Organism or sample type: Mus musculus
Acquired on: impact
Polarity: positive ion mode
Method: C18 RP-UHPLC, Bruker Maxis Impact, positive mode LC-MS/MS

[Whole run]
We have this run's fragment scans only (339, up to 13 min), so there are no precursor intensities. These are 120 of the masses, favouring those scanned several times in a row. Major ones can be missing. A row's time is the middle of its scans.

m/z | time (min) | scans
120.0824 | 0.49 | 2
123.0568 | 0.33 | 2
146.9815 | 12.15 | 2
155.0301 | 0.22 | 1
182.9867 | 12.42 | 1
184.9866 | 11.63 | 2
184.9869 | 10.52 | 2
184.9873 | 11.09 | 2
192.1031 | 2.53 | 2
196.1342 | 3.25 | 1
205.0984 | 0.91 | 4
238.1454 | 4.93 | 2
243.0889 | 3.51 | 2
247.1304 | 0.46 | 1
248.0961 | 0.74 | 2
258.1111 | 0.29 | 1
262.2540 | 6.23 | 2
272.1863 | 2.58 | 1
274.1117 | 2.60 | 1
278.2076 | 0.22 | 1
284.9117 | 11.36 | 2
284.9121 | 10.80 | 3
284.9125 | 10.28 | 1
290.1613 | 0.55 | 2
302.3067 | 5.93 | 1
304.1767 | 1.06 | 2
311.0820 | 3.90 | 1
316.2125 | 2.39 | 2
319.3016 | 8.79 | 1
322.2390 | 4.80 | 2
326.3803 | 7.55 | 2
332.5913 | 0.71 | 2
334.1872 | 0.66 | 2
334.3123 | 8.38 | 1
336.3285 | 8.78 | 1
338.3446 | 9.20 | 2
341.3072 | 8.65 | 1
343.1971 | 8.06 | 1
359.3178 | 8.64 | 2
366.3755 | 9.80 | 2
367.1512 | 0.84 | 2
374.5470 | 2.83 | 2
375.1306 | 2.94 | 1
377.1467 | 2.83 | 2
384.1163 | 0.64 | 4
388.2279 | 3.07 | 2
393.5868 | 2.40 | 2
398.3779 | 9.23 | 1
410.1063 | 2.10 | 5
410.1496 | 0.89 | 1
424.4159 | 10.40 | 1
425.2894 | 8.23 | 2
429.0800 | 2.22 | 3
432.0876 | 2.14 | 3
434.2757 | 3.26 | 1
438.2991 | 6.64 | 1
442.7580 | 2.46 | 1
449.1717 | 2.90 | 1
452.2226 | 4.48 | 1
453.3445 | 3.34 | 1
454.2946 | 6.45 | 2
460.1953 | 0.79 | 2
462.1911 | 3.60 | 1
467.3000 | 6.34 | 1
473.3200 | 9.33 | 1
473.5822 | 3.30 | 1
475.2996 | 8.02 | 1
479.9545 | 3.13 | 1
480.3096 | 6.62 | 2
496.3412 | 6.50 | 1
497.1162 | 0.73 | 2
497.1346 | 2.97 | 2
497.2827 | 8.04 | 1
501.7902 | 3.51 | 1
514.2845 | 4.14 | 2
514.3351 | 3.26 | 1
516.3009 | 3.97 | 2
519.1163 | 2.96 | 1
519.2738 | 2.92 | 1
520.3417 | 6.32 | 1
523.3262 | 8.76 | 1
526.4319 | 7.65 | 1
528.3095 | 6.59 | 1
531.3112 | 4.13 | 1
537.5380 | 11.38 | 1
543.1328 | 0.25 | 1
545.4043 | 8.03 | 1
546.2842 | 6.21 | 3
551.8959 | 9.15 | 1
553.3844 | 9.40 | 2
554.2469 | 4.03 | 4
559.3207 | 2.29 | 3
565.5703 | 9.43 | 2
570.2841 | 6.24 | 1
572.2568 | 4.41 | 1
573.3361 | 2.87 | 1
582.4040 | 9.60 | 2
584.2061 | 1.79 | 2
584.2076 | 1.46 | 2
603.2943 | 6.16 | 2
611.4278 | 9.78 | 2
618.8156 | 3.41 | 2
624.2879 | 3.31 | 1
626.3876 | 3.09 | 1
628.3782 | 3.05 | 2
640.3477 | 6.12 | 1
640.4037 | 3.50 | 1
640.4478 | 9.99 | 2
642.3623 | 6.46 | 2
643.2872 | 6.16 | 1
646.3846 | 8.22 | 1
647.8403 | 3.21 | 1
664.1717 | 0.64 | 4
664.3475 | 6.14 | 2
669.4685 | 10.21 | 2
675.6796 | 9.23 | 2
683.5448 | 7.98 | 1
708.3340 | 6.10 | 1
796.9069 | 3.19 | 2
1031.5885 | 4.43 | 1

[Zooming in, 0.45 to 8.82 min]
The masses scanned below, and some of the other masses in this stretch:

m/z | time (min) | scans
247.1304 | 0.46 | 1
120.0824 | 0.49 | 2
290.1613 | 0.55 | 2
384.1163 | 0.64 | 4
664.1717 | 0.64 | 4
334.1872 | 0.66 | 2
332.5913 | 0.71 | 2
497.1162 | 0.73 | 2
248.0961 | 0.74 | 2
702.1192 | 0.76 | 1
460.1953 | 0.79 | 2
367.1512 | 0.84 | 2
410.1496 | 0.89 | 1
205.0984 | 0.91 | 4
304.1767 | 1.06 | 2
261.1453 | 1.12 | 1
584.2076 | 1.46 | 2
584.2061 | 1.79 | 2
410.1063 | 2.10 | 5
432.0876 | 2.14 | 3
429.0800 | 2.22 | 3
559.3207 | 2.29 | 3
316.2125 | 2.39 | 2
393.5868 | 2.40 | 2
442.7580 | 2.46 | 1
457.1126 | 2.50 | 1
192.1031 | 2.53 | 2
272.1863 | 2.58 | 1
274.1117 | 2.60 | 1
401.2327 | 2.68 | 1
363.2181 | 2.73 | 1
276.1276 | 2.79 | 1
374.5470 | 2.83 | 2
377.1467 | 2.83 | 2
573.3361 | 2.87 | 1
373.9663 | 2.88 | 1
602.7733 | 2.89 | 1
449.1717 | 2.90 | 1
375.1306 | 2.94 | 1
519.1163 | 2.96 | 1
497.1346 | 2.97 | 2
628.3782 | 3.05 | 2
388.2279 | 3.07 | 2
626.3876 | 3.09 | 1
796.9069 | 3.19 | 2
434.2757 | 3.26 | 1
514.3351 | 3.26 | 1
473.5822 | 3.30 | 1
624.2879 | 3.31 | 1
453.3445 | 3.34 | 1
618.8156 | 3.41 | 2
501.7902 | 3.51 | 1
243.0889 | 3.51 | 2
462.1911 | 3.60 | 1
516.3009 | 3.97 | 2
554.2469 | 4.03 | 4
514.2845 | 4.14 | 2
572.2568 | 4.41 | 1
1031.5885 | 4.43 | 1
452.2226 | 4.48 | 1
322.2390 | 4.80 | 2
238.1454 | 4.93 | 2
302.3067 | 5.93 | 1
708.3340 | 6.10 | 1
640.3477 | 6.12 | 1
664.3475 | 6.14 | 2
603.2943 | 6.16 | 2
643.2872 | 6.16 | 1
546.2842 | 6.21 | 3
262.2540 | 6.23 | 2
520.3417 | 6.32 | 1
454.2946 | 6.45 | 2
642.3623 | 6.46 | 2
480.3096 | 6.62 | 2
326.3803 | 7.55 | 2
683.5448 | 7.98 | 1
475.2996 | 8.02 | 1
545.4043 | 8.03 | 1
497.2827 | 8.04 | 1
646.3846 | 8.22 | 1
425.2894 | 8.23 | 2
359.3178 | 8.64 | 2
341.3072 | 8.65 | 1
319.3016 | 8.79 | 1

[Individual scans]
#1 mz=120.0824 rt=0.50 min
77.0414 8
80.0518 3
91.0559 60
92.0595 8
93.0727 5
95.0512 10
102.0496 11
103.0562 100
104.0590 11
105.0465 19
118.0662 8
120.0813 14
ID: Mass differences fit NH3 to 103.0562. Fragments with one fitting formula: 118.0662 C8H8N+. Formula: undetermined. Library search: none.

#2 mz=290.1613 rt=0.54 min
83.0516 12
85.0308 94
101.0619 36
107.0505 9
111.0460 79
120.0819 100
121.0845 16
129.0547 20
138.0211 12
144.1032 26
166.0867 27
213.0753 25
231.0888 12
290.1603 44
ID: Ion formula C13H24NO6+; adduct and structure open. A better scan would help confirm this. Some main peaks are unassigned, so the spectrum may be mixed.

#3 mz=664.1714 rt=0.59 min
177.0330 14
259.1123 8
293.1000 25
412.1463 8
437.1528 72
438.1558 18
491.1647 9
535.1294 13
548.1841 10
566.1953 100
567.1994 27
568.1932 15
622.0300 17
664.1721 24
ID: Mass differences fit H3PO4 to 566.1953, C5H7NO3 to 535.1294. Formula: undetermined. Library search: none.

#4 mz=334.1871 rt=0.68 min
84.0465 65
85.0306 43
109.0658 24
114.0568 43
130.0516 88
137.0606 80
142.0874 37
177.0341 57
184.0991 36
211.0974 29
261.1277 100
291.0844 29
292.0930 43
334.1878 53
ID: Ion formula C15H28NO7+; adduct and structure open. A better scan would help confirm this. Some main peaks are unassigned, so the spectrum may be mixed.

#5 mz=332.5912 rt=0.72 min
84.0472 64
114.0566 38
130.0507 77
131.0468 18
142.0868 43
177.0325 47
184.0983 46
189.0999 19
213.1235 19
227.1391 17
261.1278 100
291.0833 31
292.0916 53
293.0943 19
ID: Fragments with one fitting formula: 130.0507 C5H8NO3+, 114.0566 C5H8NO2+. Formula: undetermined. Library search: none.

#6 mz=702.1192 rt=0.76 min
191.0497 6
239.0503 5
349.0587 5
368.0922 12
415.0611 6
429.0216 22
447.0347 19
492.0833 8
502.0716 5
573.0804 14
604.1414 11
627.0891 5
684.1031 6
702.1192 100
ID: Mass differences fit C2H5NO2 to 627.0891, H3PO4 to 604.1414, C5H7NO3 to 573.0804. Formula: undetermined. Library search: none.

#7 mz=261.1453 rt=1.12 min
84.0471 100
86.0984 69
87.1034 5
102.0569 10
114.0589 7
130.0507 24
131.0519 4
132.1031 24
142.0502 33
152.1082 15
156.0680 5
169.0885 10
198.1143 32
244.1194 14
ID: Ion formula C11H21N2O5+; adduct and structure open. A better scan would help confirm this. Some main peaks are unassigned, so the spectrum may be mixed.

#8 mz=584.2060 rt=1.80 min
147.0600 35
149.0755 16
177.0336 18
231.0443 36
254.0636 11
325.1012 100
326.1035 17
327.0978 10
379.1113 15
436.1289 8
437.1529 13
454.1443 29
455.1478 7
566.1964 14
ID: Ion formula probably C21H38N5O10S2+.
Fragment ions:
- 147.0600 C5H11N2OS+
- 149.0755 C5H13N2OS+
- 566.1964 C21H36N5O9S2+ loss of H2O

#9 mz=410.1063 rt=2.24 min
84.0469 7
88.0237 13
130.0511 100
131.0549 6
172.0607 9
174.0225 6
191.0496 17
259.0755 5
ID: Ion formula probably C14H24N3O7S2+. Class: Carboxylic acids and derivatives.
Chance of each structure for C14H23N3O7S2 [M+H]+:
- CSCSCC(NC(=O)CCC(NC(C)=O)C(=O)O)C(=O)NCC(=O)O (in silico), p=0.12
- other, p=0.88
Fragment ions:
- 130.0511 C5H8NO3+
- 172.0607 C7H10NO4+
- 174.0225 C6H8NO3S+
- 259.0755 C10H15N2O4S+

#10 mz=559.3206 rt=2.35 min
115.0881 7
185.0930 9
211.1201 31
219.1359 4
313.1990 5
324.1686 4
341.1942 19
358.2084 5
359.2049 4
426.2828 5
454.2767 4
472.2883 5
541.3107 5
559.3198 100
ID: Likely formula C23H42N8O8 ([M+H]+, ion C23H43N8O8+).
Fragment ions:
- 115.0881 C5H11N2O+
- 185.0930 C8H13N2O3+
- 359.2049 C14H27N6O5+
- 472.2883 C20H38N7O6+ loss of C3H5NO2
- 541.3107 C23H41N8O7+ loss of H2O
- 559.3198 C23H43N8O8+ (precursor)

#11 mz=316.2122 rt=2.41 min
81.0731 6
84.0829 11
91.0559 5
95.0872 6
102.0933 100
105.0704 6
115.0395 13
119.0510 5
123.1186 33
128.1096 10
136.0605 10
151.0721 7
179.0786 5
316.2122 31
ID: Ion formula C16H30NO5+; adduct and structure open. A better scan would help confirm this. Some main peaks are unassigned, so the spectrum may be mixed.

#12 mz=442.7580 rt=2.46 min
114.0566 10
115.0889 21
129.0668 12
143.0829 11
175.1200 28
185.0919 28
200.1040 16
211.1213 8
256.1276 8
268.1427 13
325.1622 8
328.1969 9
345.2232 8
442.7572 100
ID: Fragments with one fitting formula: 114.0566 C5H8NO2+. Formula: undetermined. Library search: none.

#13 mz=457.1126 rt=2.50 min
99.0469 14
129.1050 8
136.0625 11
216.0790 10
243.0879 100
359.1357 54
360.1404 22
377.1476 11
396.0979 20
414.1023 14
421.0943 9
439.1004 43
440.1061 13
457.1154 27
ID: [M+H]+ of C17H21N4O9P, probably flavin mononucleotide, Cc1cc2nc3c(O)nc(=O)nc-3n(CC(O)C(O)C(O)COP(=O)(O)O)c2cc1C. Class: Pteridines and derivatives.
Chance of each structure for C17H21N4O9P [M+H]+:
- flavin mononucleotide, Cc1cc2nc3c(O)nc(=O)nc-3n(CC(O)C(O)C(O)COP(=O)(O)O)c2cc1C, p=0.84
- Cc1cc2nc3c(=O)[nH]c(=O)nc-3n(CC(O)C(OP(=O)(O)O)C(O)CO)c2cc1C, p=0.03
- other, p=0.13
Fragment ions:
- 359.1357 C17H19N4O5+ (*CC(O)C(O)C(O)Cn1c2nc(=O)nc(O)c-2nc2cc(C)c(C)cc21)
- 377.1476 C17H21N4O6+ loss of HPO3
- 396.0979 C16H19N3O7P+ loss of CH3NO2
- 421.0943 C17H18N4O7P+ loss of 2 H2O
- 457.1154 C17H22N4O9P+ (precursor)

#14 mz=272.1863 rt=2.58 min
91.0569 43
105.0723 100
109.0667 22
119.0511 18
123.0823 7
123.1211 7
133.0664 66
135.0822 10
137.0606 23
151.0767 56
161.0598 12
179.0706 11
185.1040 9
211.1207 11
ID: Ion formula probably C14H26NO4+. This spectrum alone may not be enough to confirm it. Some main peaks are unassigned, so the spectrum may be mixed.

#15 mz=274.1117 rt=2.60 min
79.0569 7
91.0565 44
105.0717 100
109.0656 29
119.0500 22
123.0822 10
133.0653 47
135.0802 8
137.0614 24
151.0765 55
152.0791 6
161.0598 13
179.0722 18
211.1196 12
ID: Ion formula probably C12H20NO4S+.
Fragment ions:
- 109.0656 C7H9O+
- 119.0500 C8H7O+
- 123.0822 C8H11O+
- 133.0653 C9H9O+
- 137.0614 C8H9O2+
- 151.0765 C9H11O2+
- 161.0598 C10H9O2+
- 179.0722 C10H11O3+

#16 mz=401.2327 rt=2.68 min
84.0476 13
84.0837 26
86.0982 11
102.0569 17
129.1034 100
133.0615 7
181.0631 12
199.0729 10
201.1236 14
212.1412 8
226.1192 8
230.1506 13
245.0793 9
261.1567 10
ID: Fragments with one fitting formula: 129.1034 C6H13N2O+. Formula: undetermined. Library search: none.

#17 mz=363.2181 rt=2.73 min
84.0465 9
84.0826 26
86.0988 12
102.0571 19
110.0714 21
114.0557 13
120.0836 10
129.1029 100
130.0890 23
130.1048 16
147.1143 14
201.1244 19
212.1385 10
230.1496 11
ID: Fragments with one fitting formula: 114.0557 C5H8NO2+, 110.0714 C5H8N3+. Often a marker: 110.0714 (histidine immonium); isomers are possible. Formula: undetermined. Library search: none.

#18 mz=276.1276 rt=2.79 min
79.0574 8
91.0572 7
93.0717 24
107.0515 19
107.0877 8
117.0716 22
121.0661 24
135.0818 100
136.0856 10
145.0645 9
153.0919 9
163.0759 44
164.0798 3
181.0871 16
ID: Ion formula probably C12H22NO4S+.
Fragment ions:
- 91.0572 C4H11S+
- 117.0716 C9H9+
- 121.0661 C8H9O+
- 135.0818 C9H11O+
- 153.0919 C9H13O2+
- 163.0759 C10H11O2+
- 181.0871 C10H13O3+

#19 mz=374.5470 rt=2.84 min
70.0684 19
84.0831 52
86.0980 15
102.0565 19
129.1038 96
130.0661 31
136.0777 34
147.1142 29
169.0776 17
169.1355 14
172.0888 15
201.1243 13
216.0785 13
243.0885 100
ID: Fragments with one fitting formula: 169.1355 C9H17N2O+, 130.0661 C9H8N+, 129.1038 C6H13N2O+, 102.0565 C4H8NO2+. Often a marker: 130.0661 (indole methylene); isomers are possible. Formula: undetermined. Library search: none.

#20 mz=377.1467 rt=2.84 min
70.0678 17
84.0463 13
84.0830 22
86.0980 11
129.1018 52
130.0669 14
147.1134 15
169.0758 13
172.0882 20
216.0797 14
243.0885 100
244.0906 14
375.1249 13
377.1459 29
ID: Tentatively Riboflavin, Cc1cc2nc3c(=O)[nH]c(=O)nc-3n(CC(O)C(O)C(O)CO)c2cc1C (C17H20N4O6, [M+H]+). Class: Pteridines and derivatives.
Chance of each structure for C17H20N4O6 [M+H]+:
- Riboflavin, Cc1cc2nc3c(=O)[nH]c(=O)nc-3n(CC(O)C(O)C(O)CO)c2cc1C, p=0.59
- Cc1cc2nc(-c3nnco3)c(=O)n(CC(O)C(O)C(O)CO)c2cc1C, p=0.09
- Cc1cc2nc3[nH]c(=O)n(CC(O)C(O)C(O)CO)c(=O)c3nc2cc1C, p=0.09
- Cc1cccc2c1nc1c(=O)n(C)c(=O)nc-1n2CC(O)C(O)C(O)CO, p=0.07
- other, p=0.16
Fragment ions:
- 130.0669 C9H8N+
- 147.1134 C6H15N2O2+
- 172.0882 C10H10N3+
- 216.0797 C13H12O3+•
- 377.1459 C17H21N4O6+ (precursor)

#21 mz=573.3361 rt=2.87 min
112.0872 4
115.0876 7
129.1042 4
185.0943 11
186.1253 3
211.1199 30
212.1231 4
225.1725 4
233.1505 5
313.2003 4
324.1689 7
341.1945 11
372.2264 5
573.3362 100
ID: Likely formula C24H44N8O8 ([M+H]+, ion C24H45N8O8+).
Fragment ions:
- 112.0872 C5H10N3+
- 115.0876 C5H11N2O+
- 185.0943 C8H13N2O3+
- 186.1253 C8H16N3O2+
- 225.1725 C11H21N4O+
- 233.1505 C10H21N2O4+
- 372.2264 C16H30N5O5+
- 573.3362 C24H45N8O8+ (precursor)

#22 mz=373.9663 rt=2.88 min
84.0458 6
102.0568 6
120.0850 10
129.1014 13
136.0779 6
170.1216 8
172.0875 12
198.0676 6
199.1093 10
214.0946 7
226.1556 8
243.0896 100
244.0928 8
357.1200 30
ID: Fragments with one fitting formula: 172.0875 C10H10N3+, 84.0458 C4H6NO+. Formula: undetermined. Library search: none.

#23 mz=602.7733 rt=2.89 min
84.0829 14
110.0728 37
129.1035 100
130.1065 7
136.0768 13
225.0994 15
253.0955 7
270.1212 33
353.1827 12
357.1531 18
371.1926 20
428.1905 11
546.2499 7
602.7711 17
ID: Fragments with one fitting formula: 136.0768 C8H10NO+, 129.1035 C6H13N2O+. Formula: undetermined. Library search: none.

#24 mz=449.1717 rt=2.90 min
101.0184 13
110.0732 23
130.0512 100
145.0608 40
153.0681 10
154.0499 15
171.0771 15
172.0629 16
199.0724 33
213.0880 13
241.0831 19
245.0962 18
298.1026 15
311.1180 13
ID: Fragments with one fitting formula: 171.0771 C7H11N2O3+, 145.0608 C5H9N2O3+, 130.0512 C5H8NO3+. Formula: undetermined. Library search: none.

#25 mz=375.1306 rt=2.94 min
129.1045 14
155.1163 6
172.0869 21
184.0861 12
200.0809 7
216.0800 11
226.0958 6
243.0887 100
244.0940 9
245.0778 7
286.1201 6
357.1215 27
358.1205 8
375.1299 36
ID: Likely formula C17H18N4O6 ([M+H]+, ion C17H19N4O6+).
Chance of each structure for C17H18N4O6 [M+H]+:
- Vitamin B2 aldehyde, Cc1cc2nc3c(=O)[nH]c(=O)nc-3n(CC(O)C(O)C(O)C=O)c2cc1C, p=0.17
- 1-(a-ribofuranosyl)-lumichrome, Cc1cc2nc3c(=O)[nH]c(=O)n(C4OC(CO)C(O)C4O)c3nc2cc1C, p=0.06
- Cc1cc2nc3c(=O)[nH]c(=O)nc-3n(CC3OC(O)C(O)C3O)c2cc1C, p=0.04
- other, p=0.73
Fragment ions:
- 172.0869 C10H10N3+
- 184.0861 C8H12N2O3+•
- 216.0800 C13H12O3+•
- 243.0887 C12H11N4O2+
- 245.0778 C9H13N2O6+
- 286.1201 C15H16N3O3+ loss of C2H3NO3
- 357.1215 C17H17N4O5+ loss of H2O
- 375.1299 C17H19N4O6+ (precursor)

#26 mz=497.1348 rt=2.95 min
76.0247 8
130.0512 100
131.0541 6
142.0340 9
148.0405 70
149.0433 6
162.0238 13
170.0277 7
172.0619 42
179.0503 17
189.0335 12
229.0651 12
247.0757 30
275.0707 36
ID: Likely formula C20H24N4O9S ([M+H]+, ion C20H25N4O9S+). Class: Carboxylic acids and derivatives.
Chance of each structure for C20H24N4O9S [M+H]+:
- CC(=O)NC(CCC(=O)NC(CSC(=O)c1ccccc1NC=O)C(=O)NCC(=O)O)C(=O)O (in silico), p=0.10
- other, p=0.90
Fragment ions:
- 130.0512 C5H8NO3+
- 142.0340 C6H8NOS+
- 148.0405 C8H6NO2+
- 162.0238 C5H8NO3S+
- 170.0277 C7H8NO2S+
- 172.0619 C7H10NO4+

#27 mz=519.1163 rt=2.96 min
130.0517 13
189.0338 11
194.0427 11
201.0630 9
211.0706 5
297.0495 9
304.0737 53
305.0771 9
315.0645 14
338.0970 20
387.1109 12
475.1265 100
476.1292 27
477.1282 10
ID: Appears at about the same time as scan 26, and the two masses fit one molecule, C20H24N4O9S, as [M+H]+ there and [M+Na]+ here. The ion is then C20H24N4NaO9S+.
Fragment ions:
- 130.0517 C6H7N2Na+•
- 201.0630 C6H9N4O4+
- 211.0706 C7H12N2NaO4+
- 475.1265 C19H24N4NaO7S+ loss of CO2

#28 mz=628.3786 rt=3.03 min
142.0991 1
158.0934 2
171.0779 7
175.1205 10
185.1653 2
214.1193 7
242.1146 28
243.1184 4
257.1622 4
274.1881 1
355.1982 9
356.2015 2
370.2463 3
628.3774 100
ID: Likely formula C27H49N9O8 ([M+H]+, ion C27H50N9O8+). Class: Carboxylic acids and derivatives.
Fragment ions:
- 142.0991 C6H12N3O+
- 158.0934 C6H12N3O2+
- 171.0779 C7H11N2O3+
- 175.1205 C6H15N4O2+
- 185.1653 C10H21N2O+
- 214.1193 C9H16N3O3+
- 242.1146 C10H16N3O4+
- 257.1622 C11H21N4O3+
- 274.1881 C11H24N5O3+
- 628.3774 C27H50N9O8+ (precursor)

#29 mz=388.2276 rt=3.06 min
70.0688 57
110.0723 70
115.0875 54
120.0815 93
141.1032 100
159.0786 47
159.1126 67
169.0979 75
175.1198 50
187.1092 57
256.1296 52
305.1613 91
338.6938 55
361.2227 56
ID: Fragments with one fitting formula: 120.0815 C8H10N+, 115.0875 C5H11N2O+. Often a marker: 120.0815 (phenylalanine immonium); isomers are possible. Formula: undetermined. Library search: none.

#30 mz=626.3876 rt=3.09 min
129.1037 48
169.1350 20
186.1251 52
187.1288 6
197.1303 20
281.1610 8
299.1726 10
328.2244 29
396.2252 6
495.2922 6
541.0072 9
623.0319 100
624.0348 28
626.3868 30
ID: Likely formula C29H51N7O8 ([M+H]+, ion C29H52N7O8+).
Fragment ions:
- 129.1037 C6H13N2O+
- 169.1350 C9H17N2O+
- 186.1251 C8H16N3O2+
- 197.1303 C10H17N2O2+
- 396.2252 C18H30N5O5+
- 626.3868 C29H52N7O8+ (precursor)

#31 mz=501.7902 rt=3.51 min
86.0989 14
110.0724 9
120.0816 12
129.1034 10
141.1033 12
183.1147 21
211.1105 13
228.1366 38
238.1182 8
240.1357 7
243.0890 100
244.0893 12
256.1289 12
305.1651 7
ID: Fragments with one fitting formula: 129.1034 C6H13N2O+, 120.0816 C8H10N+. Formula: undetermined. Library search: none.

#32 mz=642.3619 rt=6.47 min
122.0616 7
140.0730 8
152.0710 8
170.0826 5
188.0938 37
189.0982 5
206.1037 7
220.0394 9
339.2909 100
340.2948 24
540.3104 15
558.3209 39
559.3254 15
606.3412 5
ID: Fragments with one fitting formula: 170.0826 C8H12NO3+, 122.0616 C7H8NO+. Formula: undetermined. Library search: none.

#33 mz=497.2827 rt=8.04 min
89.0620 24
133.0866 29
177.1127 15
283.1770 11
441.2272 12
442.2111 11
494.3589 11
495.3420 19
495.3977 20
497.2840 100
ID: Ion formula C28H43NaO4P+; adduct and structure open. Another ion of the same compound would help confirm this.

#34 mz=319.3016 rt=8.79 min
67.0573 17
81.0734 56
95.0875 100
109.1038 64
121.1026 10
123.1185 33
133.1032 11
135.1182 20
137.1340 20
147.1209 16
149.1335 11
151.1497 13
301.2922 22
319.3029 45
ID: Ion formula C22H39O+; adduct and structure open. Another ion of the same compound would help confirm this. Some main peaks are unassigned, so the spectrum may be mixed.

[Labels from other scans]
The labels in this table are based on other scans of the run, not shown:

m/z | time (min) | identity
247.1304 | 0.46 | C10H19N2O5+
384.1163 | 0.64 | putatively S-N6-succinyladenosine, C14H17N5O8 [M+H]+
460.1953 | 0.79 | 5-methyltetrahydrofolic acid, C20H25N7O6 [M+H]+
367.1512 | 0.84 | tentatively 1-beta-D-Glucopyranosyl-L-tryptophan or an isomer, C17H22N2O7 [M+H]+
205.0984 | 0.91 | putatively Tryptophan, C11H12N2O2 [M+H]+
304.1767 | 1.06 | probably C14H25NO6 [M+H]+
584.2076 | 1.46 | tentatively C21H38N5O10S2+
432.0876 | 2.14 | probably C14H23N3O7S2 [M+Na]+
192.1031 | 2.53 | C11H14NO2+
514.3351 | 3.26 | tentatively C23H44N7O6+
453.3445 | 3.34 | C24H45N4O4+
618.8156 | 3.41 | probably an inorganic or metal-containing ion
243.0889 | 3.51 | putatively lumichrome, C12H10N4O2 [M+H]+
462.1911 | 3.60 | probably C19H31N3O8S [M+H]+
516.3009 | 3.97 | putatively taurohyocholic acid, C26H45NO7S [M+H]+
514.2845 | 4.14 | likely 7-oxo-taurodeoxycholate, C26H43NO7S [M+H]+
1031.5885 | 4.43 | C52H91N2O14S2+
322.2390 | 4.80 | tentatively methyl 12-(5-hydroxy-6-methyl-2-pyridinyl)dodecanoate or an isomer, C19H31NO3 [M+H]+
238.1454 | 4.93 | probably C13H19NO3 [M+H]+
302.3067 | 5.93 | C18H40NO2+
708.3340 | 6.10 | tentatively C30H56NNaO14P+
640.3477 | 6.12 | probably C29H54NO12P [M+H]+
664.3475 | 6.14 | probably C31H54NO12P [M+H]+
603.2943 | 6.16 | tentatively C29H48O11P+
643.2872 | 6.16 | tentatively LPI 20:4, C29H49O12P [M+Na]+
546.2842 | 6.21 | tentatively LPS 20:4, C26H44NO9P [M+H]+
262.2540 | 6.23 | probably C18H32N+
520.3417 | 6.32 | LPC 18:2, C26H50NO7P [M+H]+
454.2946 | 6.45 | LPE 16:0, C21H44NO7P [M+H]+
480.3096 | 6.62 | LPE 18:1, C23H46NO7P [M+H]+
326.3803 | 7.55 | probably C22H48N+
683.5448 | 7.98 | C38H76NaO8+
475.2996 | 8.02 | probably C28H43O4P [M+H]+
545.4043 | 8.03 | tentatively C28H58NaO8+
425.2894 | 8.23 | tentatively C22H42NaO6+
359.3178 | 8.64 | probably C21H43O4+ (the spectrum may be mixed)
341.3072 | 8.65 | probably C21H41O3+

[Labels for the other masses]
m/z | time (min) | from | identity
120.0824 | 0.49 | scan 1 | unlabelled
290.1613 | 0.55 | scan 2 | probably C13H24NO6+ (the spectrum may be mixed)
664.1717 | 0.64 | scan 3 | unlabelled
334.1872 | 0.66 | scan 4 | probably C15H28NO7+ (the spectrum may be mixed)
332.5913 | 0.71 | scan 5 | unlabelled
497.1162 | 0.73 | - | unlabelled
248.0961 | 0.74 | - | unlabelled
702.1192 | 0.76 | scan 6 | unlabelled
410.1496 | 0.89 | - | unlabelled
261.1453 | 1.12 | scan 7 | probably C11H21N2O5+ (the spectrum may be mixed)
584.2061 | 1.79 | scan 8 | tentatively C21H38N5O10S2+
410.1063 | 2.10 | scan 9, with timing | probably [M+H]+ of the molecule that gives 432.0876 (C14H23N3O7S2)
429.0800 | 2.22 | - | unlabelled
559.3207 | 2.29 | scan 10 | probably C23H42N8O8 [M+H]+
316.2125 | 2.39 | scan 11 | probably C16H30NO5+ (the spectrum may be mixed)
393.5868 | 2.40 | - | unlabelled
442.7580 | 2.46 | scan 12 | unlabelled
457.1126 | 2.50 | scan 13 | likely flavin mononucleotide, C17H21N4O9P [M+H]+
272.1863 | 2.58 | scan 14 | tentatively C14H26NO4+ (the spectrum may be mixed)
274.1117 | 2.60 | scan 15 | tentatively C12H20NO4S+
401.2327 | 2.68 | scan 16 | unlabelled
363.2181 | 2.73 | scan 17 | unlabelled
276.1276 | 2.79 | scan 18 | tentatively C12H22NO4S+
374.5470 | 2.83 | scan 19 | unlabelled
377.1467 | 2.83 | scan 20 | tentatively Riboflavin, C17H20N4O6 [M+H]+
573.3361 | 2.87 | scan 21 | probably C24H44N8O8 [M+H]+
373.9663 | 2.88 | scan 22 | unlabelled
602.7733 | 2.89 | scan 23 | unlabelled
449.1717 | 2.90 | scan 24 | unlabelled
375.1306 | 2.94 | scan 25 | probably C17H18N4O6 [M+H]+
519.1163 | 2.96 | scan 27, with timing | probably [M+Na]+ of the molecule that gives 497.1346 (C20H24N4O9S)
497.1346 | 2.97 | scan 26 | probably C20H24N4O9S [M+H]+
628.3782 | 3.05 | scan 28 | probably C27H49N9O8 [M+H]+
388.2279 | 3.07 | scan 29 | unlabelled
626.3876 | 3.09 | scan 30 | probably C29H51N7O8 [M+H]+
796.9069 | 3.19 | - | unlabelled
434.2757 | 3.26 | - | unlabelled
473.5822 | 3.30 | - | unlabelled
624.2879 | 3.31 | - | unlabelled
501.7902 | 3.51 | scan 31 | unlabelled
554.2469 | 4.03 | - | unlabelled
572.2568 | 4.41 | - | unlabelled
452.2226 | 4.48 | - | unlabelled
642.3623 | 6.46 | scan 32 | unlabelled
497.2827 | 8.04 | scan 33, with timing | probably [M+Na]+ of the molecule that gives 475.2996 (C28H43O4P)
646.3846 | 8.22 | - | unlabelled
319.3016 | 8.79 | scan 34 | probably C22H39O+ (the spectrum may be mixed)

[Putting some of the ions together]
- At 2.14 min, 2 masses probably come from one molecule, C14H23N3O7S2: 432.0876 [M+Na]+ and 410.1063 [M+H]+.
- At 2.97 min, 2 masses probably come from one molecule, C20H24N4O9S: 497.1346 [M+H]+ and 519.1163 [M+Na]+.
- At 8.02 min, 2 masses probably come from one molecule, C28H43O4P: 475.2996 [M+H]+ and 497.2827 [M+Na]+.